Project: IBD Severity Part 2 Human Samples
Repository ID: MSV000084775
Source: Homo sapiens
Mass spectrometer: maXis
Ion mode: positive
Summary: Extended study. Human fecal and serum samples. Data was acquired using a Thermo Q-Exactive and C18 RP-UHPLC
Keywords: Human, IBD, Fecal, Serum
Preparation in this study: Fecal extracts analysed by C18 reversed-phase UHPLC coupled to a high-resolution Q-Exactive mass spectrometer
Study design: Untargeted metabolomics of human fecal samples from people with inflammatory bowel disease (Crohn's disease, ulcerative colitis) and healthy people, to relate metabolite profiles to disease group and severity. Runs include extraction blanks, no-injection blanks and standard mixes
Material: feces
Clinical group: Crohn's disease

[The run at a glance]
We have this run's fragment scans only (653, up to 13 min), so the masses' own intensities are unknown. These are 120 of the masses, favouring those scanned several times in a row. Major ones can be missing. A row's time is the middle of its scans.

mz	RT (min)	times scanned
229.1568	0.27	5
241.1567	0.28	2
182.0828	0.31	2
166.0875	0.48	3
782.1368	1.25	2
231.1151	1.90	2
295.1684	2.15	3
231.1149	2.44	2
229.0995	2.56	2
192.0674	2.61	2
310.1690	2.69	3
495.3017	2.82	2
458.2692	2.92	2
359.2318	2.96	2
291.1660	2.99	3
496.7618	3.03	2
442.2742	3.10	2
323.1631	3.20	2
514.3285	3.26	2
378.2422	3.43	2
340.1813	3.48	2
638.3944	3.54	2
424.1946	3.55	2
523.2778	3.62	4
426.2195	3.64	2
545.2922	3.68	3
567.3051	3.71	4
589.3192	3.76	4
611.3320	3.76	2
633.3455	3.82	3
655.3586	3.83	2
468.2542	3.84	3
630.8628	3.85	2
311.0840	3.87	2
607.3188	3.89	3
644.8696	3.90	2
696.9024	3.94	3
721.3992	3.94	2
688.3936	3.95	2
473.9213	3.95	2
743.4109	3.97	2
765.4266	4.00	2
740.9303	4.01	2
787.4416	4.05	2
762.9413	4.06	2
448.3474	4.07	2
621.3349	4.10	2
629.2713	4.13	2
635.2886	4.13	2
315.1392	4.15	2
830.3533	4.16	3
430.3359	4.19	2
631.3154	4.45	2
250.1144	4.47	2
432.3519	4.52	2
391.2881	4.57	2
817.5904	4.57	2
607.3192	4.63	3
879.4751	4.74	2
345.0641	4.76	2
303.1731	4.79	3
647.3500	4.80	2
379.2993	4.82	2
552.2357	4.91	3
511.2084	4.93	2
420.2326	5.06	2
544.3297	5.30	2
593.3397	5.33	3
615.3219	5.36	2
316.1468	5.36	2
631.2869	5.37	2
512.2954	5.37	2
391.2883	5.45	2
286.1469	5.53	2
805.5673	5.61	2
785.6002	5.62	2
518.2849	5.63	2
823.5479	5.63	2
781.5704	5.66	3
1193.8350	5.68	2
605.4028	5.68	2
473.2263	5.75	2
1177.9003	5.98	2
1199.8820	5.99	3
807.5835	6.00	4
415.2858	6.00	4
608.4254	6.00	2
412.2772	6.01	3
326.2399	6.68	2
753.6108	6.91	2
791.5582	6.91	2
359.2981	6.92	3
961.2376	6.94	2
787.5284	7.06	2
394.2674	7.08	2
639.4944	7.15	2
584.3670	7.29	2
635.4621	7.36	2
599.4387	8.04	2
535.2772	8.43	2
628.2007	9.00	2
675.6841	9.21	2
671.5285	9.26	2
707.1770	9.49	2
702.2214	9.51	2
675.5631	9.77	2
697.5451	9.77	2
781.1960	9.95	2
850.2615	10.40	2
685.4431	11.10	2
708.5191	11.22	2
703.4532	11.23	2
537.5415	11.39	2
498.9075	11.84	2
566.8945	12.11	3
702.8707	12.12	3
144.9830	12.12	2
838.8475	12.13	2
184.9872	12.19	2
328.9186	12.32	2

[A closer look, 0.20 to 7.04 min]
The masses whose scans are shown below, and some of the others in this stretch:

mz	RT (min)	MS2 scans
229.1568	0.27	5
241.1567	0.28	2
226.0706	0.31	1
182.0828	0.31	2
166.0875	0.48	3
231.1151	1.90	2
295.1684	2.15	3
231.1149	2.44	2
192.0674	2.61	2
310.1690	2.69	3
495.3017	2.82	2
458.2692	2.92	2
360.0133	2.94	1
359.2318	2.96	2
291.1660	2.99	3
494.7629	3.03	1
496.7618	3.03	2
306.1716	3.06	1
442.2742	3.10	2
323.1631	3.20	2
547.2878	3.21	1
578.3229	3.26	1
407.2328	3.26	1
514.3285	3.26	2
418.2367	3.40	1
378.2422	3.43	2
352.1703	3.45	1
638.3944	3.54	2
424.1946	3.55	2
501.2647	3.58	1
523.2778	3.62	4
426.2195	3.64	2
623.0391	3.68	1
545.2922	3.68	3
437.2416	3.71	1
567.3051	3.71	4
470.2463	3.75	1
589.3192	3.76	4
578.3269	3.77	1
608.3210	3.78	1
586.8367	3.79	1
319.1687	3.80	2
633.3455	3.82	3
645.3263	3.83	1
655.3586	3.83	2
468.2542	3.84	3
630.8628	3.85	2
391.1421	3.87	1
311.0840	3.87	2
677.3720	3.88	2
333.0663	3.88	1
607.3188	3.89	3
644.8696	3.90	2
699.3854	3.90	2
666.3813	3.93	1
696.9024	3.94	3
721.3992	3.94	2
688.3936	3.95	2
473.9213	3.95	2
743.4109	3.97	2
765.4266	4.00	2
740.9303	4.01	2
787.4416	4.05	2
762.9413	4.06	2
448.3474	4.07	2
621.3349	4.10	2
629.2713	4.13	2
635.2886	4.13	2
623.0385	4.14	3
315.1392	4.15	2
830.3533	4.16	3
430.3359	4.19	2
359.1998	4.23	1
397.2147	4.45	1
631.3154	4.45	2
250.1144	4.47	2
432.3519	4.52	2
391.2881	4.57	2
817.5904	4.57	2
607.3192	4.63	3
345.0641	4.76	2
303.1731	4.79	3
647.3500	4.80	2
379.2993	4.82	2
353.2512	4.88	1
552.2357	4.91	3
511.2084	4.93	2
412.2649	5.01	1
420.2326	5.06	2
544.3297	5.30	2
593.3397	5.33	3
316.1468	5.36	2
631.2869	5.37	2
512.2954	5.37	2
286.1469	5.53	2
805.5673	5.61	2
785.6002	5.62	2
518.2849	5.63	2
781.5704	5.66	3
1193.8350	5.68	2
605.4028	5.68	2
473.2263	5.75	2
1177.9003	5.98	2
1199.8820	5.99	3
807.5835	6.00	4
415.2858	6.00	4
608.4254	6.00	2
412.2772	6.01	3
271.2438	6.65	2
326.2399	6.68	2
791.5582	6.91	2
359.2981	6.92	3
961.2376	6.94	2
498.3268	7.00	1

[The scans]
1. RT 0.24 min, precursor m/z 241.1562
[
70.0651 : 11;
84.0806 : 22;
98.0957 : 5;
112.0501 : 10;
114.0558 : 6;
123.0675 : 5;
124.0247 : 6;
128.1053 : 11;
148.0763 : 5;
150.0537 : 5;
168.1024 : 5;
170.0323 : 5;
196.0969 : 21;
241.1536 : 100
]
Best ion formula, uncertain: C12H21N2O3+. A better scan would help confirm this.
Assigned peaks:
  70.0651 = C4H8N+
  84.0806 = C5H10N+
  98.0957 = C6H12N+
  123.0675 = C7H9NO+•
  196.0969 = C10H14NO3+ (loss of C2H7N)
  241.1536 = C12H21N2O3+ precursor

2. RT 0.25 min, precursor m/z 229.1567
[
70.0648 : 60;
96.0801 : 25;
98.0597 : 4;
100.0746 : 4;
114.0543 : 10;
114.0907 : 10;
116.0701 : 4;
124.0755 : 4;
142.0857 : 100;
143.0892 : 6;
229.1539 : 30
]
Tentatively Tmap, CC(C(=O)N1CCCC1C(=O)[O-])[N+](C)(C)C (C11H21N2O3, [M]+).
Candidates, with the chance of each:
  Tmap, CC(C(=O)N1CCCC1C(=O)[O-])[N+](C)(C)C as [M]+ 0.66
  C[N+](C)(C)CCC(=O)N1CCCC1C(=O)O as [M]+ (in silico) 0.03
  something else 0.31
Assigned peaks:
  70.0648 = C4H8N+
  96.0801 = C6H10N+
  114.0543 = C5H8NO2+
  114.0907 = C6H12NO+
  116.0701 = C5H10NO2+
  142.0857 = C7H12NO2+ (loss of C4H9NO)
  229.1539 = C11H21N2O3+ precursor

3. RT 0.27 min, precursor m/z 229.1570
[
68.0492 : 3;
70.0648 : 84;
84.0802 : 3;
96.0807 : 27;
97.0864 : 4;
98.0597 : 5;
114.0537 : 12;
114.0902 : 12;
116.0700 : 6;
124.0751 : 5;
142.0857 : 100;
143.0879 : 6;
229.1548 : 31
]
Tentatively Tmap, CC(C(=O)N1CCCC1C(=O)[O-])[N+](C)(C)C (C11H21N2O3, [M]+).
Candidates, with the chance of each:
  Tmap, CC(C(=O)N1CCCC1C(=O)[O-])[N+](C)(C)C as [M]+ 0.65
  C[N+](C)(C)CCC(=O)N1CCCC1C(=O)O as [M]+ (in silico) 0.03
  something else 0.32
Assigned peaks:
  70.0648 = C4H8N+
  96.0807 = C6H10N+
  98.0597 = C5H8NO+
  114.0537 = C5H8NO2+
  114.0902 = C6H12NO+
  116.0700 = C5H10NO2+
  124.0751 = C7H10NO+
  142.0857 = C7H12NO2+ (loss of C4H9NO)
  229.1548 = C11H21N2O3+ precursor

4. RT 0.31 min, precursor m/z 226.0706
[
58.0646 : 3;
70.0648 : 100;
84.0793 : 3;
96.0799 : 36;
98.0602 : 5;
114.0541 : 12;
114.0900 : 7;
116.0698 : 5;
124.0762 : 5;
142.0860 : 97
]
Ranked ion formulas (unconfirmed): C8H13NNaO5+, score 0.21. By mass alone: 114.0541 C5H8NO2+, 96.0799 C6H10N+, 70.0648 C4H8N+. Possible markers: 70.0648 (proline immonium).

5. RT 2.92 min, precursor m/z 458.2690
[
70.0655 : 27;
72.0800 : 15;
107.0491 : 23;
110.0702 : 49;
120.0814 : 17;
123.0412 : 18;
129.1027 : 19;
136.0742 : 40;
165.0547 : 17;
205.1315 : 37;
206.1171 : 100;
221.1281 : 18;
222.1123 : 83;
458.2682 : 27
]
Best ion formula, uncertain: C25H36N3O5+.
Assigned peaks:
  70.0655 = C4H8N+
  72.0800 = C4H10N+
  107.0491 = C7H7O+
  110.0702 = C5H8N3+
  123.0412 = C5H5N3O+•
  136.0742 = C8H10NO+
  165.0547 = C9H9O3+
  206.1171 = C12H16NO2+
  221.1281 = C12H17N2O2+
  222.1123 = C12H16NO3+
  458.2682 = C25H36N3O5+ precursor

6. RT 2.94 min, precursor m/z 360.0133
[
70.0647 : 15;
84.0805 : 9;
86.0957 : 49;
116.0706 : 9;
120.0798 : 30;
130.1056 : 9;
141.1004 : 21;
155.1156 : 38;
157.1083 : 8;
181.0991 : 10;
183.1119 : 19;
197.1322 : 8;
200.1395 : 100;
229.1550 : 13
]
By mass alone: 120.0798 C8H10N+, 86.0957 C5H12N+, 84.0805 C5H10N+, 70.0647 C4H8N+. Possible markers: 120.0798 (phenylalanine immonium), 86.0957 (leucine or isoleucine immonium), 70.0647 (proline immonium).

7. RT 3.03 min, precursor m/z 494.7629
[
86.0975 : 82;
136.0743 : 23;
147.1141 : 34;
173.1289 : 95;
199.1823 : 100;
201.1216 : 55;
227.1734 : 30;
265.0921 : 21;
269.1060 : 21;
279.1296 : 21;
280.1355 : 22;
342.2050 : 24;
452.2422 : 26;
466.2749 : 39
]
No annotation.

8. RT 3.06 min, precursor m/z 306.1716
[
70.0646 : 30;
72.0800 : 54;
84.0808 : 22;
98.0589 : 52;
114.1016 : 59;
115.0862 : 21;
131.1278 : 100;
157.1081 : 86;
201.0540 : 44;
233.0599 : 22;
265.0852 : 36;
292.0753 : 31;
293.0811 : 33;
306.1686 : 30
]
By mass alone: 157.1081 C6H13N4O+, 114.1016 C5H12N3+, 84.0808 C5H10N+, 72.0800 C4H10N+, 70.0646 C4H8N+. Possible markers: 84.0808 (lysine or pipecolate immonium), 70.0646 (proline immonium).

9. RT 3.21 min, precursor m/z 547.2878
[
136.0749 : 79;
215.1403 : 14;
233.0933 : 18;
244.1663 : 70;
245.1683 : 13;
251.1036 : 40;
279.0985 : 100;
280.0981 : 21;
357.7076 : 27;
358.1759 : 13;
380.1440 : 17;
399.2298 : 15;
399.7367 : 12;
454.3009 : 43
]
By mass alone: 136.0749 C8H10NO+. Possible markers: 136.0749 (tyrosine immonium).

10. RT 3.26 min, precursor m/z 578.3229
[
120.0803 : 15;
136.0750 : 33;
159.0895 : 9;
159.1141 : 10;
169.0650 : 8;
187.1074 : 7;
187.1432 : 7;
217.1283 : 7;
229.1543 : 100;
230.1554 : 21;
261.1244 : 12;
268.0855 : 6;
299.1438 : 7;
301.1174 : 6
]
By mass alone: 136.0750 C8H10NO+, 120.0803 C8H10N+. Possible markers: 136.0750 (tyrosine immonium).

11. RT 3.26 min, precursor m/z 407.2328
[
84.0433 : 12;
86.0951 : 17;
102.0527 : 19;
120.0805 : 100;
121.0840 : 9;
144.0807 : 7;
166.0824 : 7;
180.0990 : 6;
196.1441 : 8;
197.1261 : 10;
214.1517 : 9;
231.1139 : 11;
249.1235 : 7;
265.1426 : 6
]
C20H31N4O5+; most likely C20H30N4O5 as [M+H]+. No structure assigned.
Assigned peaks:
  84.0433 = C4H6NO+
  86.0951 = C5H12N+
  120.0805 = C8H10N+
  144.0807 = C10H10N+
  166.0824 = C4H12N3O4+
  196.1441 = C10H18N3O+
  265.1426 = C15H21O4+

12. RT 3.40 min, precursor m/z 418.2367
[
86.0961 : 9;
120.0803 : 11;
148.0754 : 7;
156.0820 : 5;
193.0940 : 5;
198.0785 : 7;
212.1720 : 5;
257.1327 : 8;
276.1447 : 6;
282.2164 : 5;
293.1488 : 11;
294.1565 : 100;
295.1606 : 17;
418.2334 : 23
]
By mass alone: 120.0803 C8H10N+, 86.0961 C5H12N+.

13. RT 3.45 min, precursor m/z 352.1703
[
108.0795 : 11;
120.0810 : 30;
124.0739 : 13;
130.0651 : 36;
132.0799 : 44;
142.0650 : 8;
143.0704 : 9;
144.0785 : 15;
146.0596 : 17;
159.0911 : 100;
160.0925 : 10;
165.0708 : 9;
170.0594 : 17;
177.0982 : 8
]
Likely Trp-Phe, NC(Cc1c[nH]c2ccccc12)C(=O)NC(Cc1ccccc1)C(=O)O or a close isomer (C20H21N3O3, [M+H]+). Likely class: Carboxylic acids and derivatives.
Assigned peaks:
  108.0795 = C7H10N+
  120.0810 = C8H10N+
  130.0651 = C9H8N+
  132.0799 = C9H10N+
  142.0650 = C10H8N+
  143.0704 = C7H11O3+
  146.0596 = C9H8NO+
  159.0911 = C10H11N2+
  170.0594 = C11H8NO+

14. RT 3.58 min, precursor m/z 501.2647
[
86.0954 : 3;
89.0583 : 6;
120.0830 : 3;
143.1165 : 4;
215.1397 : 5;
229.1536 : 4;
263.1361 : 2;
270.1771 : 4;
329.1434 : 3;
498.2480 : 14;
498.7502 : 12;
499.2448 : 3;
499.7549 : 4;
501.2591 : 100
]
Unknown.

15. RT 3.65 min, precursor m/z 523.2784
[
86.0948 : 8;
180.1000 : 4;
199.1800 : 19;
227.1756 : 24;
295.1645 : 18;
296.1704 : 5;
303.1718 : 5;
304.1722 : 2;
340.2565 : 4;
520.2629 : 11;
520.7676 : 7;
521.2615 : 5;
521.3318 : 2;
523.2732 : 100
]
No confident match or formula.

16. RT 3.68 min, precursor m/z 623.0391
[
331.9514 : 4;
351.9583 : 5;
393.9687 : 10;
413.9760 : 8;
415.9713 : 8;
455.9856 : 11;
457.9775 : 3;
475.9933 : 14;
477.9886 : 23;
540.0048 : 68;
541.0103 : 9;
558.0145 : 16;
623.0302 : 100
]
Likely inorganic or metal-containing ion. A better scan would help confirm this.

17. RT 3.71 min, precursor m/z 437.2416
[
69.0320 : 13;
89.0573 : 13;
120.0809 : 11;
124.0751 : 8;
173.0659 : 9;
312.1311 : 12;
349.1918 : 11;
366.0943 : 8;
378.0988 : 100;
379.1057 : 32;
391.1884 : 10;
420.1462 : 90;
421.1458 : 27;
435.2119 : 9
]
By mass alone: 124.0751 C7H10NO+.

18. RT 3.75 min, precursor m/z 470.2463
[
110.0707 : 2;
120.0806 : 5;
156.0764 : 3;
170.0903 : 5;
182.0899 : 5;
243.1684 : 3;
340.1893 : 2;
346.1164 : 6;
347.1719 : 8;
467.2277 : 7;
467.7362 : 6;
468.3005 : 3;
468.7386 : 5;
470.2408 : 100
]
By mass alone: 156.0764 C6H10N3O2+, 120.0806 C8H10N+, 110.0707 C5H8N3+. Possible markers: 120.0806 (phenylalanine immonium), 110.0707 (histidine immonium).

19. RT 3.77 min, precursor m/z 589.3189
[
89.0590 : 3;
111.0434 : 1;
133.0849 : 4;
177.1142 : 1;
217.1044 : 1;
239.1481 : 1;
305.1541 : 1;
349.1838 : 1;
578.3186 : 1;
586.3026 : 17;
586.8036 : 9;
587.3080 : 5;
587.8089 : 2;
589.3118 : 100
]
By mass alone: 133.0849 C6H13O3+, 89.0590 C4H9O2+. Possible markers: 133.0849 (polyethylene glycol unit), 89.0590 (polyethylene glycol unit).

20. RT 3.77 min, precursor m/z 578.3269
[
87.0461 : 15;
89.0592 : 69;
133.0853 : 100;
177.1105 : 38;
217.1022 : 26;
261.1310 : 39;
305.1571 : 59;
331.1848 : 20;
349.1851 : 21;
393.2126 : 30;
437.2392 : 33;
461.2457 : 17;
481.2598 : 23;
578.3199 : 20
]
By mass alone: 133.0853 C6H13O3+, 89.0592 C4H9O2+. Possible markers: 133.0853 (polyethylene glycol unit), 89.0592 (polyethylene glycol unit).

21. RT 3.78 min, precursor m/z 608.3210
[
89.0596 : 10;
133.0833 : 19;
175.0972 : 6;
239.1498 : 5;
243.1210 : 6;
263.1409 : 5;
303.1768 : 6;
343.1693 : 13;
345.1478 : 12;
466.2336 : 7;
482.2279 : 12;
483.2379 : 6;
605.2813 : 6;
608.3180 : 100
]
C33H43N4O7+; most likely C33H42N4O7 as [M+H]+. No structure assigned. What was isolated is the M+1 isotope of that ion.

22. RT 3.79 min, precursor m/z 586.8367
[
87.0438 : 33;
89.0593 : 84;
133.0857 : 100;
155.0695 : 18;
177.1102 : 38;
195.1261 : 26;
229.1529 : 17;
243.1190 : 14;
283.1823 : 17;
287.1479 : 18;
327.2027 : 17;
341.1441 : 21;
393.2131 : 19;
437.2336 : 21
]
By mass alone: 155.0695 C8H11O3+, 133.0857 C6H13O3+, 89.0593 C4H9O2+, 87.0438 C4H7O2+. Possible markers: 133.0857 (polyethylene glycol unit), 89.0593 (polyethylene glycol unit).

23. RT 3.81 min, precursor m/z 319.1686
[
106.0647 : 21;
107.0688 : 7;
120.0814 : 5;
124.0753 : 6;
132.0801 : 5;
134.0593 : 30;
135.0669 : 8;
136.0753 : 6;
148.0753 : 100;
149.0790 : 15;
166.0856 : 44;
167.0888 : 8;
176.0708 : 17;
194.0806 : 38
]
C17H23N2O4+; most likely C17H22N2O4 as [M+H]+. No structure assigned.
Assigned peaks:
  106.0647 = C7H8N+
  124.0753 = C7H10NO+
  132.0801 = C9H10N+
  134.0593 = C8H8NO+
  136.0753 = C8H10NO+
  148.0753 = C9H10NO+
  166.0856 = C9H12NO2+
  176.0708 = C10H10NO2+
  194.0806 = C10H12NO3+

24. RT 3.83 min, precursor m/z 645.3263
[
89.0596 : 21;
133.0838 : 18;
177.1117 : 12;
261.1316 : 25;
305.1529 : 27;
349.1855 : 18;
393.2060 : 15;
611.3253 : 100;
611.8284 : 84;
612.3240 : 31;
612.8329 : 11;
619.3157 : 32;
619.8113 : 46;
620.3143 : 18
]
Best ion formula, uncertain: C26H45N8O11+. The call may need more than this one scan.

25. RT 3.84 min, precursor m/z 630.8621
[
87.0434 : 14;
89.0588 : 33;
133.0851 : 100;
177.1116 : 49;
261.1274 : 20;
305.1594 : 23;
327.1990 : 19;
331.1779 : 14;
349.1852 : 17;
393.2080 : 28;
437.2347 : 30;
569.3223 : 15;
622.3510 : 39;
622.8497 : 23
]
By mass alone: 133.0851 C6H13O3+, 87.0434 C4H7O2+. Possible markers: 133.0851 (polyethylene glycol unit).

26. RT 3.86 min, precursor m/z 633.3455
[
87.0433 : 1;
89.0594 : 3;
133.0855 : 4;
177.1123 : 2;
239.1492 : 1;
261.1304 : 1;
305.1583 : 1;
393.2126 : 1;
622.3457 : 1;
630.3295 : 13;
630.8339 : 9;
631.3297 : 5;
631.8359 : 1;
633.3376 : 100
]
By mass alone: 133.0855 C6H13O3+, 89.0594 C4H9O2+, 87.0433 C4H7O2+. Possible markers: 133.0855 (polyethylene glycol unit), 89.0594 (polyethylene glycol unit).

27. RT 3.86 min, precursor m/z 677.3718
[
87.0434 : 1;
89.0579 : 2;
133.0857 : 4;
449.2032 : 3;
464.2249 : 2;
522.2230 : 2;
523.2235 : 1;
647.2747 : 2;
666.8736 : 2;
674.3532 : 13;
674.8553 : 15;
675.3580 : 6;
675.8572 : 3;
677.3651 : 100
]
By mass alone: 133.0857 C6H13O3+, 87.0434 C4H7O2+. Possible markers: 133.0857 (polyethylene glycol unit).

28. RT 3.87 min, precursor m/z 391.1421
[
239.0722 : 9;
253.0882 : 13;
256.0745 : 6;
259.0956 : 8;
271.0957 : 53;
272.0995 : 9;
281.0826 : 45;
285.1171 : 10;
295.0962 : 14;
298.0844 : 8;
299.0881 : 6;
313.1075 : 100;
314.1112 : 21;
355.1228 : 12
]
Best ion formula, uncertain: C20H23O8+. Another ion of the same compound would help confirm this.

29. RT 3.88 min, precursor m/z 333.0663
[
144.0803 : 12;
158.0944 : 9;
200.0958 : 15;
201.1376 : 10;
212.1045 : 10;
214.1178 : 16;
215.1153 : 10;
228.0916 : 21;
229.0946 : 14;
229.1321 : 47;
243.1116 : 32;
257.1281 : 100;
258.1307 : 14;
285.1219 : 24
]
Composition C12H14N4NaO4S+; not identified further. Another ion of the same compound would help confirm this. Much of the strong signal is not assigned to this ion.

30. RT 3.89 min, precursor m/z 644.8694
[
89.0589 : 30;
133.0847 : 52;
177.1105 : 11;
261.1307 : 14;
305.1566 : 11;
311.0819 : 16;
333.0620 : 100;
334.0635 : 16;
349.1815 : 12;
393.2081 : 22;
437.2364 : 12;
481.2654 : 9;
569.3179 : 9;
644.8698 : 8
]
By mass alone: 89.0589 C4H9O2+. Possible markers: 89.0589 (polyethylene glycol unit).

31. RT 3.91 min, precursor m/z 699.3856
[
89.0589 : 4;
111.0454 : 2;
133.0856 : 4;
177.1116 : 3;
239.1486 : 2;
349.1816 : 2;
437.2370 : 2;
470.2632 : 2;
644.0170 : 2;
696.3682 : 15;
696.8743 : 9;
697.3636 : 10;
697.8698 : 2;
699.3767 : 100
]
By mass alone: 133.0856 C6H13O3+, 89.0589 C4H9O2+. Possible markers: 133.0856 (polyethylene glycol unit), 89.0589 (polyethylene glycol unit).

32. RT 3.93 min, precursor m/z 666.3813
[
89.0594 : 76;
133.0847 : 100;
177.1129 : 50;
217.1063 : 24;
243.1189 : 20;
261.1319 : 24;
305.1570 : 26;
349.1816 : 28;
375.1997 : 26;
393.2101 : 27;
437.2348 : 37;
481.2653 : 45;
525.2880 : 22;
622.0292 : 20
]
By mass alone: 89.0594 C4H9O2+. Possible markers: 89.0594 (polyethylene glycol unit).

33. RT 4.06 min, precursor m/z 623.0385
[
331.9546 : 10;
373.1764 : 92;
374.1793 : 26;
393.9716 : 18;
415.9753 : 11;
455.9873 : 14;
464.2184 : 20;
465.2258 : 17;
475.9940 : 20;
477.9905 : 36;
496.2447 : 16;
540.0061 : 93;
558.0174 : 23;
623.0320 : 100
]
Likely inorganic or metal-containing ion. A better scan would help confirm this.

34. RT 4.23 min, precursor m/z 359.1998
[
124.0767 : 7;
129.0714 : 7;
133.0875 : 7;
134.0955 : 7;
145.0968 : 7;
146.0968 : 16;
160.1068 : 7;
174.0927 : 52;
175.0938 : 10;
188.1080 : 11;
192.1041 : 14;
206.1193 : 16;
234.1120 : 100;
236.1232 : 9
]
By mass alone: 145.0968 C6H13N2O2+, 134.0955 C9H12N+.

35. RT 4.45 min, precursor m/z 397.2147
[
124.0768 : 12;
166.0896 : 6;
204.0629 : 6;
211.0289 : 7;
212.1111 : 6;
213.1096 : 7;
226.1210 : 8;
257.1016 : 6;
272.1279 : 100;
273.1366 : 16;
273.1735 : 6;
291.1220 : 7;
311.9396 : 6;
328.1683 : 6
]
Best ion formula, uncertain: C23H29N2O4+. A better scan would help confirm this.
Assigned peaks:
  226.1210 = C15H16NO+
  272.1279 = C16H18NO3+

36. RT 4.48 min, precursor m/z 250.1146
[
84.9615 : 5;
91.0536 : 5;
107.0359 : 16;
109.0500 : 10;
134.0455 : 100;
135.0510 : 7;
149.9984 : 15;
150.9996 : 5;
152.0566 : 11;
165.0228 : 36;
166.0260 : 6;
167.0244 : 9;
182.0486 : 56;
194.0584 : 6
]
Neutral losses: C5H8 to 182.0486.

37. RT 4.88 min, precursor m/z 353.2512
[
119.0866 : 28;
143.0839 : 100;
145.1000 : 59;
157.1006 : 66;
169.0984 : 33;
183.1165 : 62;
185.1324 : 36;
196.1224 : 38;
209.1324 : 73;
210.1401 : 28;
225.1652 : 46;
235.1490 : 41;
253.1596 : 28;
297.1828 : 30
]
Composition C24H33O2+; not identified further.

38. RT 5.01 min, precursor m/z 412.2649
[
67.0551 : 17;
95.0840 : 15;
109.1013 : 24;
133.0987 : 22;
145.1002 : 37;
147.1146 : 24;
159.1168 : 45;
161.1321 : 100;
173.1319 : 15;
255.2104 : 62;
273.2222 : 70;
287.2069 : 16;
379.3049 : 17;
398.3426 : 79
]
By mass alone: 173.1319 C13H17+, 161.1321 C12H17+, 145.1002 C11H13+.

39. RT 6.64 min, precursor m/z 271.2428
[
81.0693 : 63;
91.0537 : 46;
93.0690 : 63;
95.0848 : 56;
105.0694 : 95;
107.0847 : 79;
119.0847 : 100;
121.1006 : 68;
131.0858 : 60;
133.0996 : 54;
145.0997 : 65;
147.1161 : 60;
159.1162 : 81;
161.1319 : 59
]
By mass alone: 161.1319 C12H17+, 159.1162 C12H15+, 147.1161 C11H15+, 121.1006 C9H13+, 119.0847 C9H11+, 107.0847 C8H11+, 105.0694 C8H9+, 95.0848 C7H11+, 93.0690 C7H9+, 91.0537 C7H7+, 81.0693 C6H9+. Possible markers: 91.0537 (benzyl or tropylium).

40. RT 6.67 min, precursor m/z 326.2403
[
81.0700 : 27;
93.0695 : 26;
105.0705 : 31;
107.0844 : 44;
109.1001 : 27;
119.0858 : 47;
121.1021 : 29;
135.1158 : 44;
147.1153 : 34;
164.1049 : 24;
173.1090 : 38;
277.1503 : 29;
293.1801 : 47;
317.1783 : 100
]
By mass alone: 93.0695 C7H9+.

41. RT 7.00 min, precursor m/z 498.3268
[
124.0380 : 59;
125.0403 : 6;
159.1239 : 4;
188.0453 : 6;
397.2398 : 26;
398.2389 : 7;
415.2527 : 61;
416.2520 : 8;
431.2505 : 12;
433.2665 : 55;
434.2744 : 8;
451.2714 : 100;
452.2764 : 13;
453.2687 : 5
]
C30H44NO5+; most likely C30H43NO5 as [M+H]+. No structure assigned.

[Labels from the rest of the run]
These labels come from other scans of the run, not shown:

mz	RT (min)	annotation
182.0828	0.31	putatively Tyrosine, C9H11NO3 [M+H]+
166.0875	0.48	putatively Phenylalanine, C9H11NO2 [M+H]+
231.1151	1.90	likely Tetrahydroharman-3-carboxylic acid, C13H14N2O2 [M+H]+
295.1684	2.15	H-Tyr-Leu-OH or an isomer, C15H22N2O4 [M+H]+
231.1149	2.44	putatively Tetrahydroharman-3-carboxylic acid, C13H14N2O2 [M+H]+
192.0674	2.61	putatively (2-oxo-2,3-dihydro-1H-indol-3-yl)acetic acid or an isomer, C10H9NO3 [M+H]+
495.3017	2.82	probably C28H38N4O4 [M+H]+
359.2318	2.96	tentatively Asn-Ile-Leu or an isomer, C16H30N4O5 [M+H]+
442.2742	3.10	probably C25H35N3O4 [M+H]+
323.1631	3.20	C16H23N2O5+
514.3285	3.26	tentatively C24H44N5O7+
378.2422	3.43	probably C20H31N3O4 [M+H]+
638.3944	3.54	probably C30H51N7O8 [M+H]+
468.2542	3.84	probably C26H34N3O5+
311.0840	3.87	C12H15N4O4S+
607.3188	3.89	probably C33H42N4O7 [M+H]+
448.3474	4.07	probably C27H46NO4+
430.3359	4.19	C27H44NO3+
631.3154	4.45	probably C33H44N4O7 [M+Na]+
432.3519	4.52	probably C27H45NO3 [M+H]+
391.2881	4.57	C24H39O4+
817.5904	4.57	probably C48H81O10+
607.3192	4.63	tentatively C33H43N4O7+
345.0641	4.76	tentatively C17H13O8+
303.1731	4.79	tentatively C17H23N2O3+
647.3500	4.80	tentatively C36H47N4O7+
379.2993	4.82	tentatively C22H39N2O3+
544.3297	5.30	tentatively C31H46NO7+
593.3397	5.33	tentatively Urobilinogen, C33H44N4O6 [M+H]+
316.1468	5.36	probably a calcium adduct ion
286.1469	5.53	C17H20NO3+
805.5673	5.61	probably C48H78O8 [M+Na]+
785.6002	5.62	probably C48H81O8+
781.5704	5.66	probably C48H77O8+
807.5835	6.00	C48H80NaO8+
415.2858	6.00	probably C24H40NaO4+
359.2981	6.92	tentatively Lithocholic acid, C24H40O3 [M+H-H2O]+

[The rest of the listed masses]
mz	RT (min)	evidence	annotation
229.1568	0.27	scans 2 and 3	tentatively Tmap, C11H21N2O3 [M]+
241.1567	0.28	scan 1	tentatively C12H21N2O3+
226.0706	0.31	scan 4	unknown
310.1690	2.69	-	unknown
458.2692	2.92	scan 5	tentatively C25H36N3O5+
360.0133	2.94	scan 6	unknown
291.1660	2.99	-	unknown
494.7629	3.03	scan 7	unknown
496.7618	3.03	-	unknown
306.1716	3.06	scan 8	unknown
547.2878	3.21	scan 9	unknown
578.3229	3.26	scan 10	unknown
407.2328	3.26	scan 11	probably C20H30N4O5 [M+H]+
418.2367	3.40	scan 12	unknown
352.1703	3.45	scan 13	likely Trp-Phe or an isomer, C20H21N3O3 [M+H]+
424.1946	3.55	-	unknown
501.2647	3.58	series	probably an ethoxylated polymer, one of a series 44.026 Da apart in neutral mass
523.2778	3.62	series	probably an ethoxylated polymer, one of a series 44.026 Da apart in neutral mass
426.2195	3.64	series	probably an ethoxylated polymer, one of a series 44.026 Da apart in neutral mass
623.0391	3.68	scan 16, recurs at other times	probably an inorganic or metal-containing ion (perhaps background, or a peak's tail)
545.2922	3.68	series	probably an ethoxylated polymer, one of a series 44.026 Da apart in neutral mass
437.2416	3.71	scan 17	unknown
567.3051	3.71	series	probably an ethoxylated polymer, one of a series 44.026 Da apart in neutral mass
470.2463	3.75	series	probably an ethoxylated polymer, one of a series 44.026 Da apart in neutral mass
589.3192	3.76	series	probably an ethoxylated polymer, one of a series 44.026 Da apart in neutral mass
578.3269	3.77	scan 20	unknown
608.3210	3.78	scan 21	perhaps an isotope peak of C33H43N4O7+
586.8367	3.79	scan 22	unknown
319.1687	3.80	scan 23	probably C17H22N2O4 [M+H]+
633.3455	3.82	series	probably an ethoxylated polymer, one of a series 44.026 Da apart in neutral mass
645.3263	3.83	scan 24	tentatively C26H45N8O11+
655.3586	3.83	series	probably an ethoxylated polymer, one of a series 44.026 Da apart in neutral mass
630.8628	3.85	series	probably an ethoxylated polymer, one of a series 44.026 Da apart in neutral mass
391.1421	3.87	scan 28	tentatively C20H23O8+
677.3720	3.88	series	probably an ethoxylated polymer, one of a series 44.026 Da apart in neutral mass
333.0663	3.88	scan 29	probably C12H14N4NaO4S+ (the spectrum may be mixed)
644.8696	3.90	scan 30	unknown
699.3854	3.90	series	probably an ethoxylated polymer, one of a series 44.026 Da apart in neutral mass
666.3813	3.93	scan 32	unknown
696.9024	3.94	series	probably an ethoxylated polymer, one of a series 44.026 Da apart in neutral mass
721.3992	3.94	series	probably an ethoxylated polymer, one of a series 44.026 Da apart in neutral mass
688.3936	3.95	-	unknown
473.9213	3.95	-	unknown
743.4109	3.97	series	probably an ethoxylated polymer, one of a series 44.026 Da apart in neutral mass
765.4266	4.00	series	probably an ethoxylated polymer, one of a series 44.026 Da apart in neutral mass
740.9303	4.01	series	probably an ethoxylated polymer, one of a series 44.026 Da apart in neutral mass
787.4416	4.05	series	probably an ethoxylated polymer, one of a series 44.026 Da apart in neutral mass
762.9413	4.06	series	probably an ethoxylated polymer, one of a series 44.026 Da apart in neutral mass
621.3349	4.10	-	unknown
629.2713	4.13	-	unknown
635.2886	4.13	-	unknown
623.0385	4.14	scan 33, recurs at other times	probably an inorganic or metal-containing ion (perhaps background, or a peak's tail)
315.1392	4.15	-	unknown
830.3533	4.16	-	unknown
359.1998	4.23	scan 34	unknown
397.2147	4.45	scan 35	tentatively C23H29N2O4+
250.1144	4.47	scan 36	unknown
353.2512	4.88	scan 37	probably C24H33O2+
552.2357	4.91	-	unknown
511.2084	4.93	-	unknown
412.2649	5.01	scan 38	unknown
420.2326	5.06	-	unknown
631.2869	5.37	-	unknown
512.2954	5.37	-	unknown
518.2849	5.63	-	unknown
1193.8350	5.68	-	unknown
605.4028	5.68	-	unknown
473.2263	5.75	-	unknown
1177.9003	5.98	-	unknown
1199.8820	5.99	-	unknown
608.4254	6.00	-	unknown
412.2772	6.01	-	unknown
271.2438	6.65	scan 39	unknown
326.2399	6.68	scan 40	unknown
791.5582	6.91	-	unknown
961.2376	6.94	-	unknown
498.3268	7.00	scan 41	probably C30H43NO5 [M+H]+